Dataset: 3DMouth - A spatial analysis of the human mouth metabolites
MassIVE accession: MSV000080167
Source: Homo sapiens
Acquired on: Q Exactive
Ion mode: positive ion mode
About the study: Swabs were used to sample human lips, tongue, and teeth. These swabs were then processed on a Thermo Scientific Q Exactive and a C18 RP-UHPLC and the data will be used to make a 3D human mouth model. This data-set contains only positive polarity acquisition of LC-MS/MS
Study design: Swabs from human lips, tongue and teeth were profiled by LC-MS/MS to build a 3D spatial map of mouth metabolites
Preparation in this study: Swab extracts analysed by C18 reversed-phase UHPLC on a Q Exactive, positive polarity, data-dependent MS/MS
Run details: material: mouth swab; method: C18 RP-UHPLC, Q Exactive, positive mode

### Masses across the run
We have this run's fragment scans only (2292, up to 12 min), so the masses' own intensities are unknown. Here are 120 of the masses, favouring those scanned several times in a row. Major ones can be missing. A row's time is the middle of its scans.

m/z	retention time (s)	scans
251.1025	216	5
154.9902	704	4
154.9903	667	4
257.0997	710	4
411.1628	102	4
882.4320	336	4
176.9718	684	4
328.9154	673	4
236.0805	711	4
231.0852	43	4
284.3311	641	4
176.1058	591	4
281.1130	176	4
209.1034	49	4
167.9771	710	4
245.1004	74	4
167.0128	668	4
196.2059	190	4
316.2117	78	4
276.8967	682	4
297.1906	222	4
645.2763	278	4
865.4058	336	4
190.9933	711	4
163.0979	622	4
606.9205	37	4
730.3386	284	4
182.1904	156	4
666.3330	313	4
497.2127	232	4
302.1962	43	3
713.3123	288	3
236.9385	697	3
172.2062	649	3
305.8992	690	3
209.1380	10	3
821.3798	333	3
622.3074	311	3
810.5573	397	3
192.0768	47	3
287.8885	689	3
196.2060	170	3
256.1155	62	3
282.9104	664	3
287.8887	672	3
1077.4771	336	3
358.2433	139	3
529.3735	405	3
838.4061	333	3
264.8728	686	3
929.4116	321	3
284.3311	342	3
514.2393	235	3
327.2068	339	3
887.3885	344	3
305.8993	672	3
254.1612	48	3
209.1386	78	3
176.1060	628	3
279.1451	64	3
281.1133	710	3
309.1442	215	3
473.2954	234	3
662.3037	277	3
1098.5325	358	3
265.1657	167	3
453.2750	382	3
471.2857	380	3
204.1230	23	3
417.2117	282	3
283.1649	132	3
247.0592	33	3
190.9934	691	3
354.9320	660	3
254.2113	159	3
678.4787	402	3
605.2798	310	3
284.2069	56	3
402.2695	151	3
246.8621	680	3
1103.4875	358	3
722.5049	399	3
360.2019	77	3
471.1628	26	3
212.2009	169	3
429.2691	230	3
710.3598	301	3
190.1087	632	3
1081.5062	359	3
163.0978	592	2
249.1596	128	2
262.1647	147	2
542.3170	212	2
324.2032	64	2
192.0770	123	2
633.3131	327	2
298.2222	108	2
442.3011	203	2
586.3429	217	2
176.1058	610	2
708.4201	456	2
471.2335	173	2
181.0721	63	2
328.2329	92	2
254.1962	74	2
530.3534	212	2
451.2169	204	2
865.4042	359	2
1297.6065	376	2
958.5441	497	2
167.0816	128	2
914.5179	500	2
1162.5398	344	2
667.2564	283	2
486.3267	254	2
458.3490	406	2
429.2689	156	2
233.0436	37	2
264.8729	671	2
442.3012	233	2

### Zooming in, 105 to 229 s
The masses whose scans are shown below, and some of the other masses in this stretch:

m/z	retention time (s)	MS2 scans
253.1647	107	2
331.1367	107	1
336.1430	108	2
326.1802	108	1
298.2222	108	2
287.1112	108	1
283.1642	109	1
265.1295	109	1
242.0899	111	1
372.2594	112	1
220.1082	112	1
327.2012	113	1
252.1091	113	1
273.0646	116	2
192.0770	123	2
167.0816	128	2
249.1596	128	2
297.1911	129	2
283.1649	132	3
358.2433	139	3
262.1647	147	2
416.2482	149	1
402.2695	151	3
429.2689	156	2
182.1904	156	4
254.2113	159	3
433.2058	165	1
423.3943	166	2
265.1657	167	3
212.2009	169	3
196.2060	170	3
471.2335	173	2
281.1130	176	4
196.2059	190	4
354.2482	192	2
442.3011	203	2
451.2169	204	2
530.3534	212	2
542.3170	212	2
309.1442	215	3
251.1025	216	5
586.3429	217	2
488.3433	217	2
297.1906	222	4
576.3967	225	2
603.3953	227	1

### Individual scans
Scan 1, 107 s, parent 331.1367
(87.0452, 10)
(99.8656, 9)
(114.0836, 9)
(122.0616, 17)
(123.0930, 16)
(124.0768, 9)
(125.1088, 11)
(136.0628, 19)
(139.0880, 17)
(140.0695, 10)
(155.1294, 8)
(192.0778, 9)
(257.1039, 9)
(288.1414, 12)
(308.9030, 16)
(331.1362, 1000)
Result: The ion is C13H24NaO8+. Another ion of the same compound would help confirm this.

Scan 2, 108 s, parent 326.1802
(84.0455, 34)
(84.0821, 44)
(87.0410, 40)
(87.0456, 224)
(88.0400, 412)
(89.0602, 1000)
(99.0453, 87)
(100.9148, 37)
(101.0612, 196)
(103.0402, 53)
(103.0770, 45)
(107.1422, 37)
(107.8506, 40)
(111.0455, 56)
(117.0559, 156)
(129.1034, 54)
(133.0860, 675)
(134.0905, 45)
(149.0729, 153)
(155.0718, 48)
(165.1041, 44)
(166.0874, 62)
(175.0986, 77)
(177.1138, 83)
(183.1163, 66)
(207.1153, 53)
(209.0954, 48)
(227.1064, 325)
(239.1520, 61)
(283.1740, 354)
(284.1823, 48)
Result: [M+H]+ of C13H27NO8; best candidate, uncertain: NC(=O)OCCOCCOCCOCCOCCOCCO.
Peak formulas, by exact mass:
  88.0400 = C3H6NO2+
  89.0602 = C4H9O2+
  99.0453 = C5H7O2+
  103.0402 = C4H7O3+
  111.0455 = C6H7O2+
  117.0559 = C5H9O3+
  166.0874 = C9H12NO2+
  177.1138 = C8H17O4+
  283.1740 = C12H27O7+ (HNCO lost)
Possible structures for C13H27NO8 [M+H]+ (probability):
  0.63 NC(=O)OCCOCCOCCOCCOCCOCCO
  0.37 not listed

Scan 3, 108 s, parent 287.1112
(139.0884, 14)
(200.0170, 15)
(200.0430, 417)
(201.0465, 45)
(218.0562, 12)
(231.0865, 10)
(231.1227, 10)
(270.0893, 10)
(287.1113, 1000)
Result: C12H16N4NaO3+; most likely C12H16N4O3 as [M+Na]+. No structure assigned. Another ion of the same compound would help confirm this.
Peak formulas, by exact mass:
  200.0430 = C8H7N3NaO2+ (C4H9NO lost)
  287.1113 = precursor

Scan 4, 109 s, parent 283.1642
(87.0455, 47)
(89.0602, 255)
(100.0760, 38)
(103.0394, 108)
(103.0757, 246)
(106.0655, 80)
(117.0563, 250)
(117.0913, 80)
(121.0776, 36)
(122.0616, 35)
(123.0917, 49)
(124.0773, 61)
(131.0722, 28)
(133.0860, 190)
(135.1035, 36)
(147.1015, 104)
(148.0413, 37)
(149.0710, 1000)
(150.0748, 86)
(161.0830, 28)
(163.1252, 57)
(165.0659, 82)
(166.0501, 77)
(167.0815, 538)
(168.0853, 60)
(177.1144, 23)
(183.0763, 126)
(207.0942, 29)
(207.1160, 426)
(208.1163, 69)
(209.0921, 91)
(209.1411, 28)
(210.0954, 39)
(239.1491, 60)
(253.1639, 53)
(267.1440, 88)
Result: Best ion formula, uncertain: C14H23N2O4+.
Peak formulas, by exact mass:
  103.0394 = C4H7O3+
  103.0757 = C5H11O2+
  106.0655 = C7H8N+
  117.0913 = C6H13O2+
  123.0917 = C7H11N2+
  147.1015 = C7H15O3+
  149.0710 = C8H9N2O+
  165.0659 = C8H9N2O2+
  166.0501 = C8H8NO3+
  167.0815 = C8H11N2O2+
  183.0763 = C8H11N2O3+
  209.0921 = C10H13N2O3+ (C4H10O lost)

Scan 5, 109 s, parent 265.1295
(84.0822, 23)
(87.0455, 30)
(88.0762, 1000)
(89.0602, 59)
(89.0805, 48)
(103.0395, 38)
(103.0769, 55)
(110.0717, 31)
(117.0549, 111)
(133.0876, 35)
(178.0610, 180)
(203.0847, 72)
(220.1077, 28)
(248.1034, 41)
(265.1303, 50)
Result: Elutes with scan 3, and together they fit one molecule, C12H16N4O3, as [M+Na]+ there and [M+H]+ here. That would make the ion C12H17N4O3+.
Peak formulas, by exact mass:
  88.0762 = C4H10NO+
  117.0549 = C5H9O3+
  178.0610 = C8H8N3O2+ (C4H9NO lost)
  248.1034 = C12H14N3O3+ (NH3 lost)
  265.1303 = precursor
Possible structures for C12H16N4O3 [M+H]+ (probability):
  0.10 NC(=O)Nc1cccc(NC(=O)N2CCOCC2)c1 (in silico)
  0.03 NC(=O)Nc1ccc(NC(=O)N2CCOCC2)cc1 (in silico)
  0.87 not listed

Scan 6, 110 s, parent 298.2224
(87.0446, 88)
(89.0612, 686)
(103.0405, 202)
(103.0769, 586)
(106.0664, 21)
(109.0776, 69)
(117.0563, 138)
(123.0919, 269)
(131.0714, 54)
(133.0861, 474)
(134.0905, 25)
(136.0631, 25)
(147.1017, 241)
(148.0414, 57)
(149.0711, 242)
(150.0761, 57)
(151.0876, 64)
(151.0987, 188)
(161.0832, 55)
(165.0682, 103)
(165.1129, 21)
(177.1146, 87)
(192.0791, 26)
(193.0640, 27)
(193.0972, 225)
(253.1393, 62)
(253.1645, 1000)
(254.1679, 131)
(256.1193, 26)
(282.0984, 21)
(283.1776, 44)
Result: Best ion formula, uncertain: C13H32NO6+. A better scan would help confirm this.

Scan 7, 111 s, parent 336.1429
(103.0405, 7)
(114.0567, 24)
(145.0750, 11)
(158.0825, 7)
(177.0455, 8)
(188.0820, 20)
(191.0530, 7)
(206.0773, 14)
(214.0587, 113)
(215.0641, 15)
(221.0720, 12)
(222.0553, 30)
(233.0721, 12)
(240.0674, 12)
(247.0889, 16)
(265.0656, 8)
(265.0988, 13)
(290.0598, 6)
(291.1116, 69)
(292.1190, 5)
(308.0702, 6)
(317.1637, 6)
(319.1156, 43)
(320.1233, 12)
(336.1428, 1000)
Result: Best ion formula, uncertain: C16H19N5NaO2+. A better scan would help confirm this.
Peak formulas, by exact mass:
  145.0750 = C7H10N2Na+
  188.0820 = C10H10N3O+
  206.0773 = C7H11N4NaO2+•
  214.0587 = C9H9N3NaO2+
  221.0720 = C14H9N2O+
  222.0553 = C14H8NO2+
  233.0721 = C15H9N2O+
  319.1156 = C16H16N4NaO2+ (NH3 lost)
  320.1233 = C16H17N4NaO2+•
  336.1428 = precursor

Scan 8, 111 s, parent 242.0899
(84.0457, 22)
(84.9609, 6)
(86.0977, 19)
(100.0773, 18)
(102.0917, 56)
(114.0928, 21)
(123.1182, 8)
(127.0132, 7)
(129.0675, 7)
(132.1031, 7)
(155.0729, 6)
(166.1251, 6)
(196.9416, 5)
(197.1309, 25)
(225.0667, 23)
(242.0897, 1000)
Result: The ion is C11H13N3NaO2+. Another ion of the same compound would help confirm this.

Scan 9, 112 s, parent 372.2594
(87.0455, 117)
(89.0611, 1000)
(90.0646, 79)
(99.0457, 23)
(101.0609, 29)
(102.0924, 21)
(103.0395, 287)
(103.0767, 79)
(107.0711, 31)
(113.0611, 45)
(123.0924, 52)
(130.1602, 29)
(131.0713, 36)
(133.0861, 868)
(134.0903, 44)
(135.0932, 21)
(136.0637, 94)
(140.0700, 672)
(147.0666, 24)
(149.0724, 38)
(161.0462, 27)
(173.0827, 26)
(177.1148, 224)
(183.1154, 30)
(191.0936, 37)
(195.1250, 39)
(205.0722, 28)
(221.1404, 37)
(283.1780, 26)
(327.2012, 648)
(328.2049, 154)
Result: Best ion formula, uncertain: C16H38NO8+. A better scan would help confirm this.
Peak formulas, by exact mass:
  103.0395 = C4H7O3+
  103.0767 = C5H11O2+
  113.0611 = C6H9O2+
  177.1148 = C11H15NO+•
  327.2012 = C14H31O8+ (C2H7N lost)

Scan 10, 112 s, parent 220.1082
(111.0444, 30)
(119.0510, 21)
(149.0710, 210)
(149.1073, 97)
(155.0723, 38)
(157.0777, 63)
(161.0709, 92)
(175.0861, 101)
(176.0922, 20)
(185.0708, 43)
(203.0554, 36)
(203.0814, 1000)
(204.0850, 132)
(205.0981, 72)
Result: The ion is C11H14N3O2+.
Peak formulas, by exact mass:
  149.0710 = C8H9N2O+ (C3H5NO lost)
  149.1073 = C9H13N2+ (C2HNO2 lost)
  161.0709 = C9H9N2O+ (C2H5NO lost)
  175.0861 = C10H11N2O+ (CH3NO lost)
  185.0708 = C11H9N2O+ (H2O + NH3 lost)
  203.0814 = C11H11N2O2+ (NH3 lost)

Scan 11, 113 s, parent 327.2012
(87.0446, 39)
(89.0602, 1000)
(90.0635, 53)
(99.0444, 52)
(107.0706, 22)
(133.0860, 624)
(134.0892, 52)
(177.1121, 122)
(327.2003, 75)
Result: Likely heptaethylene glycol, OCCOCCOCCOCCOCCOCCOCCO (C14H30O8, [M+H]+). Class: Organooxygen compounds.
Peak formulas, by exact mass:
  89.0602 = C4H9O2+ (piece *CCOCCO)
  99.0444 = C5H7O2+
  177.1121 = C8H17O4+ (piece *CCOCCOCCOCCO)
  327.2003 = precursor
Possible structures for C14H30O8 [M+H]+ (probability):
  0.72 heptaethylene glycol, OCCOCCOCCOCCOCCOCCOCCO
  0.28 not listed

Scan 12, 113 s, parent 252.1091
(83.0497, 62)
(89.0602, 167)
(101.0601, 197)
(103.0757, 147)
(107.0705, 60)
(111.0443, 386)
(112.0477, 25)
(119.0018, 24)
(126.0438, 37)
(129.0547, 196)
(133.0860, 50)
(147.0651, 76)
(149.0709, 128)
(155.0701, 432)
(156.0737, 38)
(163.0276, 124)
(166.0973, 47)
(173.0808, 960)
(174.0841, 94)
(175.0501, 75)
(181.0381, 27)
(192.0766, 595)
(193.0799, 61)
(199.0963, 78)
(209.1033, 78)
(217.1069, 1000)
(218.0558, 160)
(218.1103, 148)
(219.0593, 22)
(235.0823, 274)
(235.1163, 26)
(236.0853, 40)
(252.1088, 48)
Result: C10H14N5O3+; most likely C10H13N5O3 as [M+H]+. No structure assigned. Class: Benzene and substituted derivatives.
Peak formulas, by exact mass:
  83.0497 = C5H7O+
  89.0602 = C4H9O2+
  101.0601 = C5H9O2+
  103.0757 = C5H11O2+
  107.0705 = C4H11O3+
  111.0443 = C6H7O2+
  129.0547 = C6H9O3+
  149.0709 = C8H9N2O+
  163.0276 = C8H5NO3+•
  166.0973 = C8H12N3O+ (C2H2N2O2 lost)
  175.0501 = C9H7N2O2+ (CH7N3O lost)
  192.0766 = C9H10N3O2+ (CH4N2O lost)
  209.1033 = C9H13N4O2+ (HNCO lost)
  235.0823 = C10H11N4O3+ (NH3 lost)
  252.1088 = precursor

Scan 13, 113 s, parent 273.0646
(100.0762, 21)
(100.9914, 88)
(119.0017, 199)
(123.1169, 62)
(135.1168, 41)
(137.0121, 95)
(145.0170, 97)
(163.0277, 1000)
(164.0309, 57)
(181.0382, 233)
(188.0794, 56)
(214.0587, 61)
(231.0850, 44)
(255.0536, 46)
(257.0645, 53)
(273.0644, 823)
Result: Tentative formulas, best first: C9H13N4O4S+, score 0.10. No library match.

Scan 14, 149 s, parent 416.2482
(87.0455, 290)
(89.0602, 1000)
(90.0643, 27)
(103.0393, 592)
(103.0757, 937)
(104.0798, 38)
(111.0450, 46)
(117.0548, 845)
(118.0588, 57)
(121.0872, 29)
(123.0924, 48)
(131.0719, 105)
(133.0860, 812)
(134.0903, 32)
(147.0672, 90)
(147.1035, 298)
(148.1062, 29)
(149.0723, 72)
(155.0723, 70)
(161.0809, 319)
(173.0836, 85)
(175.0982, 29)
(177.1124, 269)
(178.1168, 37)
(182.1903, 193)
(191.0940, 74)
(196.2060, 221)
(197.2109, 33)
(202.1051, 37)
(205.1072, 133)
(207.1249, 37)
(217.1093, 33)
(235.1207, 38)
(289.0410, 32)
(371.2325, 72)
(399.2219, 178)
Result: The ion is C17H38NO10+.
Peak formulas, by exact mass:
  89.0602 = C4H9O2+
  103.0393 = C4H7O3+
  103.0757 = C5H11O2+
  111.0450 = C6H7O2+
  117.0548 = C5H9O3+
  161.0809 = C7H13O4+
  177.1124 = C8H17O4+
  182.1903 = C12H24N+
  196.2060 = C13H26N+
  205.1072 = C9H17O5+
  399.2219 = C17H35O10+ (NH3 lost)

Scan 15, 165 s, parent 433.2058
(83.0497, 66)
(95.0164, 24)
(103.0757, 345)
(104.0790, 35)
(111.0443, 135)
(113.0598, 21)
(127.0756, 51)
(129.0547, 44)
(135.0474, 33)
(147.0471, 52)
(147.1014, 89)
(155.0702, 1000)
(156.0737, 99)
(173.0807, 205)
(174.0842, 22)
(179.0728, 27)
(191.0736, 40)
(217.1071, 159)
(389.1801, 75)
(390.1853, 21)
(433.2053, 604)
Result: C18H34NaO10+; most likely C18H34O10 as [M+Na]+. No structure assigned. Another ion of the same compound would help confirm this.
Peak formulas, by exact mass:
  83.0497 = C5H7O+
  103.0757 = C5H11O2+
  111.0443 = C6H7O2+
  127.0756 = C7H11O2+
  129.0547 = C6H9O3+
  147.1014 = C7H15O3+
  173.0807 = C8H13O4+
  217.1071 = C10H17O5+
  433.2053 = precursor

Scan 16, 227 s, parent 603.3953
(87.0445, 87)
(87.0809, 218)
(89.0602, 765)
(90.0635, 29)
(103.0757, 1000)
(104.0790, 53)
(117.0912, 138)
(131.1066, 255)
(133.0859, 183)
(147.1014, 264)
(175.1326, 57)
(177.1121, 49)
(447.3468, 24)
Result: Best ion formula, uncertain: C28H59O13+. Class: Organooxygen compounds.
Peak formulas, by exact mass:
  87.0445 = C4H7O2+
  87.0809 = C5H11O+
  89.0602 = C4H9O2+
  103.0757 = C5H11O2+
  117.0912 = C6H13O2+
  131.1066 = C7H15O2+
  147.1014 = C7H15O3+
  175.1326 = C9H19O3+
  177.1121 = C8H17O4+

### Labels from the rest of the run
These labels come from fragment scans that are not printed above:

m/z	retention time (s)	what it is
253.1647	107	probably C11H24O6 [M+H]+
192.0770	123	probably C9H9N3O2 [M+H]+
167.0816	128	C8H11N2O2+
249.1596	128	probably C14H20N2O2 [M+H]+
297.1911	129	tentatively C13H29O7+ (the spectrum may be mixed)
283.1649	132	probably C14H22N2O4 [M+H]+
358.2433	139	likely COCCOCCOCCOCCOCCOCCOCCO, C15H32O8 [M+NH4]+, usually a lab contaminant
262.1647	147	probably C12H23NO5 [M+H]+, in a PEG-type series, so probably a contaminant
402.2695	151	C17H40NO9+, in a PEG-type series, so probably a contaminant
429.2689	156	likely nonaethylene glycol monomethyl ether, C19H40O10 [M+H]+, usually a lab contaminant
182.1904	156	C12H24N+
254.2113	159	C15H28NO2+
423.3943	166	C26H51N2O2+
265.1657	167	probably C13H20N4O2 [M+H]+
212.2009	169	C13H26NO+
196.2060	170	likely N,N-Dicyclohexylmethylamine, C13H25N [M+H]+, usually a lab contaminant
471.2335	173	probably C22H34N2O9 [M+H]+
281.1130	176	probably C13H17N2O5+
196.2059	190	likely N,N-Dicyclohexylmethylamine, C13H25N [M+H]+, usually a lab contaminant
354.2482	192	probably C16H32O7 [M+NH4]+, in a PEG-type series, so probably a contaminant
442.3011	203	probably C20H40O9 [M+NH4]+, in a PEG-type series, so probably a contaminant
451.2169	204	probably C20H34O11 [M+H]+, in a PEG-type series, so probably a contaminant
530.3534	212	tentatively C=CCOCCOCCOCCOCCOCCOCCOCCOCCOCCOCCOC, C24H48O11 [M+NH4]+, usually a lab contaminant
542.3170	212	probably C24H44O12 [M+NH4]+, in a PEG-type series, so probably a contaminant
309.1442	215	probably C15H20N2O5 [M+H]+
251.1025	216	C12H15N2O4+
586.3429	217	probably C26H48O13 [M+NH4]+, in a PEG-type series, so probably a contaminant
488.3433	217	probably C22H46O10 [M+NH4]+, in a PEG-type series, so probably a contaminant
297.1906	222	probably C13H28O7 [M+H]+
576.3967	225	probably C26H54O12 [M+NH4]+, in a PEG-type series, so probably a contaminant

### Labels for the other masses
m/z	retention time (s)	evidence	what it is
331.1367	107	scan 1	probably C13H24NaO8+
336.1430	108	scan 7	tentatively C16H19N5NaO2+
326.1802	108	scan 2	tentatively NC(=O)OCCOCCOCCOCCOCCOCCO, C13H27NO8 [M+H]+, usually a lab contaminant
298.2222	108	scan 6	tentatively C13H32NO6+, in a PEG-type series, so probably a contaminant
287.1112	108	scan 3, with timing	probably [M+Na]+ of the molecule that gives 265.1295 (C12H16N4O3)
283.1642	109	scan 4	tentatively C14H23N2O4+
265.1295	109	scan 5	probably C12H16N4O3 [M+H]+
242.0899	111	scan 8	probably C11H13N3NaO2+
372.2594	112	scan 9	tentatively C16H38NO8+
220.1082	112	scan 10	C11H14N3O2+
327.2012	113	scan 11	likely heptaethylene glycol, C14H30O8 [M+H]+, usually a lab contaminant
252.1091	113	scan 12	probably C10H13N5O3 [M+H]+
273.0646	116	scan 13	unassigned
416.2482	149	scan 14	C17H38NO10+
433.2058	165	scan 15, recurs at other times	probably C18H34O10 [M+Na]+ (perhaps background, or a peak's tail)
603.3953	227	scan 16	tentatively C28H59O13+

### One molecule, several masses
- At 109 s, 2 masses probably come from one molecule, C12H16N4O3: 265.1295 [M+H]+ and 287.1112 [M+Na]+.